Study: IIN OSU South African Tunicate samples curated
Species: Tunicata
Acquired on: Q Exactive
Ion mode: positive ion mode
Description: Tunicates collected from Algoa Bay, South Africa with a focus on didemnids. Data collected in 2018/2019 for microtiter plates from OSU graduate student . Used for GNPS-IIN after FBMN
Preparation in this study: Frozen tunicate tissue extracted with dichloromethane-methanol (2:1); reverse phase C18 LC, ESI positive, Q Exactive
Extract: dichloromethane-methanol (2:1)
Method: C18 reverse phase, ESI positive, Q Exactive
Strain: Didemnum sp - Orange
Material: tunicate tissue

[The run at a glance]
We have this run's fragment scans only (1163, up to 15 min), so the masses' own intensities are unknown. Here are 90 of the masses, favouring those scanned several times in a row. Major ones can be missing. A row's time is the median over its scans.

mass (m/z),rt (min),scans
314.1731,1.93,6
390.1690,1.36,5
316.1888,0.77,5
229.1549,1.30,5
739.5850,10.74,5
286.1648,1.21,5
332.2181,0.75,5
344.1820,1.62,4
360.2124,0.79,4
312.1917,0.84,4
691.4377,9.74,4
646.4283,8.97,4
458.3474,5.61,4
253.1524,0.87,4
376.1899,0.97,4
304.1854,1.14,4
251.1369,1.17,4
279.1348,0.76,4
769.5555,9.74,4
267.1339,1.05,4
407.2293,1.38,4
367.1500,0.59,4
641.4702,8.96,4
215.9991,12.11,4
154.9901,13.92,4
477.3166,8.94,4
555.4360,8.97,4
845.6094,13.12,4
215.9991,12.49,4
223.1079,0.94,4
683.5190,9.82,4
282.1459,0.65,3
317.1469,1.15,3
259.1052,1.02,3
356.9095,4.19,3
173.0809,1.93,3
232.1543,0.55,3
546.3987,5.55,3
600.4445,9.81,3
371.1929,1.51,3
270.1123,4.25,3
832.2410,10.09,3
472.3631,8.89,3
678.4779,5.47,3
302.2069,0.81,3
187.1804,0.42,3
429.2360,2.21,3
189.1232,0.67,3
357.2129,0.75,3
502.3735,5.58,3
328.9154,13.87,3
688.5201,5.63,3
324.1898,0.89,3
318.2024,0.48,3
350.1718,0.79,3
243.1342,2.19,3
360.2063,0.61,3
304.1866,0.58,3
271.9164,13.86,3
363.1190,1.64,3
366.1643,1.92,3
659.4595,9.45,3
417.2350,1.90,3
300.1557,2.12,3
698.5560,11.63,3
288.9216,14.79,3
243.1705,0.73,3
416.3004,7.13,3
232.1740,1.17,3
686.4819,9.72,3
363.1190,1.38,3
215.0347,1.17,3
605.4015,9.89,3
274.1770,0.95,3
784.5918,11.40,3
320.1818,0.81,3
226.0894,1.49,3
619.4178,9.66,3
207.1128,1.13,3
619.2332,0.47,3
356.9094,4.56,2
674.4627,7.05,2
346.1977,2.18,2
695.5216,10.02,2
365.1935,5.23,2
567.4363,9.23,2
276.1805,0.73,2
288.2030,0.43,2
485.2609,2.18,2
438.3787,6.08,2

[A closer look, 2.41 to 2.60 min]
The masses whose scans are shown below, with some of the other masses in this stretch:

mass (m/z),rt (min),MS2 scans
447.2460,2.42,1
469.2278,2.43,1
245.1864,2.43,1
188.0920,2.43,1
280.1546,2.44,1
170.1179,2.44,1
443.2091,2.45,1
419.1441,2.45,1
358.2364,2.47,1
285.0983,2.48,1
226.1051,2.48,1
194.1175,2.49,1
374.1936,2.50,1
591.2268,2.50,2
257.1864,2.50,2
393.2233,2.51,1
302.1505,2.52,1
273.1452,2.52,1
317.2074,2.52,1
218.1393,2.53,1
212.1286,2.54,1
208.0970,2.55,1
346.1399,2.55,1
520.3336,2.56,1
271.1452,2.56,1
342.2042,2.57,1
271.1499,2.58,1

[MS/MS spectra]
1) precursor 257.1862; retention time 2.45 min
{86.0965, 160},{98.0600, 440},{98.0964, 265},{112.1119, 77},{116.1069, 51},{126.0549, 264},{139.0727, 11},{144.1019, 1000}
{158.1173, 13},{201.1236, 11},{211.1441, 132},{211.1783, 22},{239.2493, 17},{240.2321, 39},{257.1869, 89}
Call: C13H25N2O3+; most likely C13H24N2O3 as [M+H]+. No structure assigned. (p = 0.83). Likely class: Carboxylic acids and derivatives.
Peaks:
  m/z 86.0965 C5H12N+
  m/z 98.0600 C5H8NO+
  m/z 98.0964 C6H12N+
  m/z 112.1119 C7H14N+
  m/z 116.1069 C6H14NO+
  m/z 126.0549 C6H8NO2+
  m/z 144.1019 C7H14NO2+
  m/z 211.1441 C11H19N2O2+
  m/z 257.1869 C13H25N2O3+ precursor

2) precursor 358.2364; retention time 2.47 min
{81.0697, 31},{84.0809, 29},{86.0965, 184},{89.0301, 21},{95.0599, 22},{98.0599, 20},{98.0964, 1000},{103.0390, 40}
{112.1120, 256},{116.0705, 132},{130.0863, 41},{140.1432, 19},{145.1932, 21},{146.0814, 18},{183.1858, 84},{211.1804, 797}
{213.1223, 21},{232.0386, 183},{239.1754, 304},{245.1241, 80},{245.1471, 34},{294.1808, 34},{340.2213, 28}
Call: Small ions: 116.0705 C5H10NO2+, 112.1120 C7H14N+, 98.0964 C6H12N+, 86.0965 C5H12N+.

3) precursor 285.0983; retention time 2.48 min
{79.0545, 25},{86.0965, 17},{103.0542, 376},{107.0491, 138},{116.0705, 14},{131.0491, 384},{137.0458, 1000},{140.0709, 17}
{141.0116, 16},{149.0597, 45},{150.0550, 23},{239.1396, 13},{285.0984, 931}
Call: C14H13N4O3+; most likely C14H12N4O3 as [M+H]+. No structure assigned. (p = 0.98). Likely class: Carboxylic acids and derivatives.
Peaks:
  m/z 103.0542 C8H7+
  m/z 107.0491 C7H7O+
  m/z 131.0491 C9H7O+
  m/z 137.0458 C5H5N4O+
  m/z 149.0597 C9H9O2+
  m/z 285.0984 C14H13N4O3+ precursor

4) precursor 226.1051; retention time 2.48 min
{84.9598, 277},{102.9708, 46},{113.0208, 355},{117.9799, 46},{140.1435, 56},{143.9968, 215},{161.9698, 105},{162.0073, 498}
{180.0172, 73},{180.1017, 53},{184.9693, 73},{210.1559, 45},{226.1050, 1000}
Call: Tentative composition C9H17NNaO4+.

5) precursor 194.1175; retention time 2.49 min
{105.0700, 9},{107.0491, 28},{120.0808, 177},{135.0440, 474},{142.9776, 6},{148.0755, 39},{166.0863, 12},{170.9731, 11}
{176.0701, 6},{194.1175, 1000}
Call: Composition C11H16NO2+; not identified further. (p = 1.00).
Chance of each structure:
  isoproterenol, CC(C)NCC(O)c1ccc(O)c(O)c1 as [M+H-H2O]+: 14%
  2-phenyl-2-(propan-2-ylamino)acetic acid, CC(C)NC(C(=O)O)c1ccccc1 as [M+H]+: 6%
  (4-carboxyphenyl)methyl-trimethylazanium, C[N+](C)(C)Cc1ccc(C(=O)O)cc1 as [M]+: 5%
  2-phenyl-2-(propylamino)acetic acid, CCCNC(C(=O)O)c1ccccc1 as [M+H]+: 4%
  other: 71%
Peaks:
  m/z 107.0491 C7H7O+
  m/z 120.0808 C8H10N+
  m/z 135.0440 C8H7O2+
  m/z 148.0755 C9H10NO+
  m/z 194.1175 C11H16NO2+ precursor

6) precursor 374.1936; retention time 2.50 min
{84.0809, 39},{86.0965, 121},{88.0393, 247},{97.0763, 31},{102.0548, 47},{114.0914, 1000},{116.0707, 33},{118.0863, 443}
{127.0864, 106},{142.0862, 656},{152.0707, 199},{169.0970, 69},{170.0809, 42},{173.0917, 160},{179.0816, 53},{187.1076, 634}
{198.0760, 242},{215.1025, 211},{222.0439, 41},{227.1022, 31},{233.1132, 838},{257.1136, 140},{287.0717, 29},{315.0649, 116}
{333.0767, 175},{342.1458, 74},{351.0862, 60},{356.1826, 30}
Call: C16H28N3O7+; most likely C16H27N3O7 as [M+H]+. No structure assigned. (p = 0.79).
Peaks:
  m/z 86.0965 C5H12N+
  m/z 88.0393 C3H6NO2+
  m/z 102.0548 C4H8NO2+
  m/z 114.0914 C6H12NO+
  m/z 118.0863 C5H12NO2+
  m/z 127.0864 C6H11N2O+
  m/z 142.0862 C7H12NO2+
  m/z 152.0707 C8H10NO2+
  m/z 169.0970 C8H13N2O2+
  m/z 170.0809 C8H12NO3+
  m/z 173.0917 C7H13N2O3+
  m/z 179.0816 C9H11N2O2+
  m/z 187.1076 C8H15N2O3+
  m/z 198.0760 C9H12NO4+
  m/z 215.1025 C9H15N2O4+
  m/z 233.1132 C9H17N2O5+
  m/z 257.1136 C11H17N2O5+

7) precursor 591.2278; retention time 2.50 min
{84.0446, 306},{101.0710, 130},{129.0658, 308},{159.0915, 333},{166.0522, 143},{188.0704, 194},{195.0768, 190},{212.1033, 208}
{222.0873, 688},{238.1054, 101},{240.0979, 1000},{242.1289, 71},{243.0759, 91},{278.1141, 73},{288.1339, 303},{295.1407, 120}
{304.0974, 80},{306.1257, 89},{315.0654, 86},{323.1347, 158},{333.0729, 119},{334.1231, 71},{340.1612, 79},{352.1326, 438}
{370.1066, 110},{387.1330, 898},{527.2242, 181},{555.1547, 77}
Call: Small ions: 159.0915 C10H11N2+, 101.0710 C4H9N2O+, 84.0446 C4H6NO+.

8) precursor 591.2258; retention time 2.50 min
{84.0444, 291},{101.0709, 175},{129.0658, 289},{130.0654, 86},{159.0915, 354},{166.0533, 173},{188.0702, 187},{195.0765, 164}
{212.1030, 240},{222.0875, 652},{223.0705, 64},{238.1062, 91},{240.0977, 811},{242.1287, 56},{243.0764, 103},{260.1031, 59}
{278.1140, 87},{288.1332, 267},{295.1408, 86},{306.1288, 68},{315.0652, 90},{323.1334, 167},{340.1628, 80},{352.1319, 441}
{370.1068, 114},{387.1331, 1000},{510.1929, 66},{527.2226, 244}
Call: Small ions: 159.0915 C10H11N2+, 130.0654 C9H8N+, 129.0658 C5H9N2O2+, 101.0709 C4H9N2O+, 84.0444 C4H6NO+. Candidate ion formulas, none certain: C22H35N6O13+ 0.08.

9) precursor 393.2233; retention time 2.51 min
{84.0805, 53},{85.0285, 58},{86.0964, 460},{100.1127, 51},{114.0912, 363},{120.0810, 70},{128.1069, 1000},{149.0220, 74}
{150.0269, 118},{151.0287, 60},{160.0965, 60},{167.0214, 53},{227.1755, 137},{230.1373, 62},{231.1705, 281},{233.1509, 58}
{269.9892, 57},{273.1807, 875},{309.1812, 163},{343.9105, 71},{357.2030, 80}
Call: Tentative composition C17H33N2O8+. (p = 0.55).
Peaks:
  m/z 84.0805 C5H10N+
  m/z 85.0285 C4H5O2+
  m/z 86.0964 C5H12N+
  m/z 100.1127 C6H14N+
  m/z 114.0912 C6H12NO+
  m/z 120.0810 C8H10N+
  m/z 128.1069 C7H14NO+
  m/z 160.0965 C7H14NO3+
  m/z 227.1755 C12H23N2O2+
  m/z 230.1373 C11H20NO4+
  m/z 231.1705 C11H23N2O3+
  m/z 233.1509 C10H21N2O4+
  m/z 273.1807 C13H25N2O4+
  m/z 309.1812 C16H25N2O4+
  m/z 357.2030 C17H29N2O6+

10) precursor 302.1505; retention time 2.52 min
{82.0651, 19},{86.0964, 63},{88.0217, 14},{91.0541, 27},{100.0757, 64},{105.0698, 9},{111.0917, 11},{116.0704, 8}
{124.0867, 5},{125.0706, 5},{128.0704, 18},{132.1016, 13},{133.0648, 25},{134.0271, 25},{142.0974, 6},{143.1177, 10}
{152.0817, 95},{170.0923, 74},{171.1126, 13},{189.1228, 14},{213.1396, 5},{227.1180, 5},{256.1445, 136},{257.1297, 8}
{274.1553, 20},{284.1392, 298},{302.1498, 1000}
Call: C16H20N3O3+; most likely C16H19N3O3 as [M+H]+. No structure assigned. (p = 0.93).
Peaks:
  m/z 82.0651 C5H8N+
  m/z 86.0964 C5H12N+
  m/z 91.0541 C7H7+
  m/z 100.0757 C5H10NO+
  m/z 128.0704 C6H10NO2+
  m/z 132.1016 C6H14NO2+
  m/z 133.0648 C9H9O+
  m/z 152.0817 C7H10N3O+
  m/z 170.0923 C7H12N3O2+
  m/z 171.1126 C8H15N2O2+
  m/z 256.1445 C15H18N3O+
  m/z 274.1553 C15H20N3O2+
  m/z 284.1392 C16H18N3O2+
  m/z 302.1498 C16H20N3O3+ precursor

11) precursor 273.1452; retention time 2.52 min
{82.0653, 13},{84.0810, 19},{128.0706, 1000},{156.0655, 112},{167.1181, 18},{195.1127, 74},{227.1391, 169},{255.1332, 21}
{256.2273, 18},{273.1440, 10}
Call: C12H21N2O5+; most likely C12H20N2O5 as [M+H]+. No structure assigned. (p = 0.98). Likely class: Carboxylic acids and derivatives.
Chance of each structure for C12H20N2O5 [M+H]+:
  COC(=O)N1CCCC1C(=O)NC(C(=O)O)C(C)C (in silico): 22%
  other: 78%
Peaks:
  m/z 128.0706 C6H10NO2+
  m/z 156.0655 C7H10NO3+
  m/z 195.1127 C10H15N2O2+
  m/z 227.1391 C11H19N2O3+
  m/z 273.1440 C12H21N2O5+ precursor

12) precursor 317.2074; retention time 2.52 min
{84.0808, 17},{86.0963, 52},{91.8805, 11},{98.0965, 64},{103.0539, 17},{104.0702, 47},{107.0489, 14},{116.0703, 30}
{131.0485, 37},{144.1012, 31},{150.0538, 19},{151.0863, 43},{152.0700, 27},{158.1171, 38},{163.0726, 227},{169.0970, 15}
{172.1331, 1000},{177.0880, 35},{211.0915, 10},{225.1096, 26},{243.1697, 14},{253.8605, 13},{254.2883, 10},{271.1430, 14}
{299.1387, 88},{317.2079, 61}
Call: Tentative composition C15H29N2O5+. (p = 0.59). Likely class: Carboxylic acids and derivatives.
Peaks:
  m/z 86.0963 C5H12N+
  m/z 98.0965 C6H12N+
  m/z 104.0702 C4H10NO2+
  m/z 151.0863 C8H11N2O+
  m/z 172.1331 C9H18NO2+
  m/z 317.2079 C15H29N2O5+ precursor

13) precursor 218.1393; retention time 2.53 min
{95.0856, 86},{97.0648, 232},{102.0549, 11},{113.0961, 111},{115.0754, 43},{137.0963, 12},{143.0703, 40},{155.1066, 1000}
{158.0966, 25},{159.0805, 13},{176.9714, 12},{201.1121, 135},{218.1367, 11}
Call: C10H20NO4+; most likely C10H16O4 as [M+NH4]+. No structure assigned. (p = 0.98).
Peaks:
  m/z 95.0856 C7H11+
  m/z 97.0648 C6H9O+
  m/z 113.0961 C7H13O+
  m/z 115.0754 C6H11O2+
  m/z 143.0703 C7H11O3+
  m/z 155.1066 C9H15O2+
  m/z 201.1121 C10H17O4+
  m/z 218.1367 C10H20NO4+ precursor

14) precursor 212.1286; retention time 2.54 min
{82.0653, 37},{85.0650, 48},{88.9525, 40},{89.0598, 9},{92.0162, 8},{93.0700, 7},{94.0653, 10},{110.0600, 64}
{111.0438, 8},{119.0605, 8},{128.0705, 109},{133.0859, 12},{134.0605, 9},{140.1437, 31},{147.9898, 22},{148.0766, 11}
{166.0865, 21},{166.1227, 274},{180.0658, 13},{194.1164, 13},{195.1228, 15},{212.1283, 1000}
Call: Composition C11H18NO3+; not identified further. (p = 0.98).
Peaks:
  m/z 82.0653 C5H8N+
  m/z 85.0650 C5H9O+
  m/z 110.0600 C6H8NO+
  m/z 128.0705 C6H10NO2+
  m/z 140.1437 C9H18N+
  m/z 148.0766 C9H10NO+
  m/z 166.0865 C9H12NO2+
  m/z 166.1227 C10H16NO+
  m/z 194.1164 C11H16NO2+
  m/z 212.1283 C11H18NO3+ precursor

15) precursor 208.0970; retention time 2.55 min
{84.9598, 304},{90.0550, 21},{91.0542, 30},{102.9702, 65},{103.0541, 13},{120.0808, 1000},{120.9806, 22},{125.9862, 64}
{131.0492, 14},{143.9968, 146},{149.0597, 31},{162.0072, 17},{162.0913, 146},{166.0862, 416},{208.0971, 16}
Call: Level 2: N-acetylphenylalanine | C11H13NO3 | [M+H]+ | c1cccc(CC(NC(C)=O)C(=O)O)c1. Class: Organic acids and derivatives > Carboxylic acids and derivatives.
Peaks:
  m/z 103.0541 C8H7+
  m/z 120.0808 C8H10N+ phenylalanine immonium
  m/z 131.0492 C9H7O+
  m/z 149.0597 C9H9O2+ (*C(Cc1ccccc1)C(=O)O)
  m/z 162.0913 C10H12NO+
  m/z 166.0862 C9H12NO2+
  m/z 208.0971 C11H14NO3+ precursor

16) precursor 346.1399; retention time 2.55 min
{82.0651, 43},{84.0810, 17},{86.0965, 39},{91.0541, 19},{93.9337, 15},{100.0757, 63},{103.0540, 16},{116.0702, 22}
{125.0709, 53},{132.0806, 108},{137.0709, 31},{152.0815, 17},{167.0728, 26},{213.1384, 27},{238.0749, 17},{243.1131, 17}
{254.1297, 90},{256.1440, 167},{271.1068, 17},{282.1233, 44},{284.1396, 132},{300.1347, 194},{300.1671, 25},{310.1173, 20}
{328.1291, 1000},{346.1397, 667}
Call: C17H20N3O5+; most likely C17H19N3O5 as [M+H]+. No structure assigned. (p = 0.83).
Peaks:
  m/z 82.0651 C5H8N+
  m/z 100.0757 C5H10NO+
  m/z 125.0709 C6H9N2O+
  m/z 132.0806 C9H10N+
  m/z 254.1297 C15H16N3O+
  m/z 256.1440 C15H18N3O+
  m/z 282.1233 C16H16N3O2+
  m/z 284.1396 C16H18N3O2+
  m/z 300.1347 C16H18N3O3+
  m/z 328.1291 C17H18N3O4+
  m/z 346.1397 C17H20N3O5+ precursor

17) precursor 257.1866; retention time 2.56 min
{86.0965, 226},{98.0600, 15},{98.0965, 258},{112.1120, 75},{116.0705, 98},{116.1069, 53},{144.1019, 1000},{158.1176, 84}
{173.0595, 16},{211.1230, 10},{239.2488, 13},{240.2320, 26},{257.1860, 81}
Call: C13H25N2O3+; most likely C13H24N2O3 as [M+H]+. No structure assigned. (p = 0.87). Likely class: Carboxylic acids and derivatives.
Peaks:
  m/z 86.0965 C5H12N+
  m/z 98.0965 C6H12N+
  m/z 112.1120 C7H14N+
  m/z 116.0705 C5H10NO2+
  m/z 116.1069 C6H14NO+
  m/z 144.1019 C7H14NO2+
  m/z 158.1176 C8H16NO2+
  m/z 257.1860 C13H25N2O3+ precursor

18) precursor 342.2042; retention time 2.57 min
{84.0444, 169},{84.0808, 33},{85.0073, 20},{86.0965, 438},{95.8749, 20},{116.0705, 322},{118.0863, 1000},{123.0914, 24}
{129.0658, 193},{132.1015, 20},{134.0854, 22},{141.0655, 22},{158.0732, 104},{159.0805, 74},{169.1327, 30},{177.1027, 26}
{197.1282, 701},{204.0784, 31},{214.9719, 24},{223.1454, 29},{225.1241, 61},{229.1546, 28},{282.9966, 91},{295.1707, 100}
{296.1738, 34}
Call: Tentative composition C16H28N3O5+. (p = 0.84).
Peaks:
  m/z 84.0444 C4H6NO+
  m/z 86.0965 C5H12N+
  m/z 116.0705 C5H10NO2+
  m/z 118.0863 C5H12NO2+
  m/z 129.0658 C5H9N2O2+
  m/z 158.0732 C11H10O+•
  m/z 159.0805 C11H11O+
  m/z 197.1282 C10H17N2O2+
  m/z 225.1241 C11H17N2O3+

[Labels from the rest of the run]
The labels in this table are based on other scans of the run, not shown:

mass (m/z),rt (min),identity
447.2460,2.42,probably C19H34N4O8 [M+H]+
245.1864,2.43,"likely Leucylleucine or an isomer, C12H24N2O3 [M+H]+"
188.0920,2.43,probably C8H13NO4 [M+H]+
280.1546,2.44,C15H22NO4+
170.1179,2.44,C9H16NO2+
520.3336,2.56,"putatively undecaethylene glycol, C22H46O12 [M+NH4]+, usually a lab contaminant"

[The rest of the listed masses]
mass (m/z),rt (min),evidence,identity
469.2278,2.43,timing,probably [M+Na]+ of the molecule that gives 447.2460 (C19H34N4O8)
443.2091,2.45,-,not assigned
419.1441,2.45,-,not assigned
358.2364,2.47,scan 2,not assigned
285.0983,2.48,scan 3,probably C14H12N4O3 [M+H]+
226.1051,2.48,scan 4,tentatively C9H17NNaO4+
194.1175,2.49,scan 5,C11H16NO2+
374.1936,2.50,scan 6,probably C16H27N3O7 [M+H]+
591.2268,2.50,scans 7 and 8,not assigned
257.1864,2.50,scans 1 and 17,probably C13H24N2O3 [M+H]+
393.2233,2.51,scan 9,tentatively C17H33N2O8+
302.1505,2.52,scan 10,probably C16H19N3O3 [M+H]+
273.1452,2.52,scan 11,probably C12H20N2O5 [M+H]+
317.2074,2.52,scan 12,tentatively C15H29N2O5+
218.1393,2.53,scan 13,probably C10H16O4 [M+NH4]+
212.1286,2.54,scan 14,C11H18NO3+
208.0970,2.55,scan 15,"putatively N-acetylphenylalanine, C11H13NO3 [M+H]+"
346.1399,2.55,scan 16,probably C17H19N3O5 [M+H]+
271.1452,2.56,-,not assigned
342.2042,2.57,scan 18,tentatively C16H28N3O5+
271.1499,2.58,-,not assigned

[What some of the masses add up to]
- At 2.42 min, 2 masses probably come from one molecule, C19H34N4O8: 447.2460 [M+H]+ and 469.2278 [M+Na]+.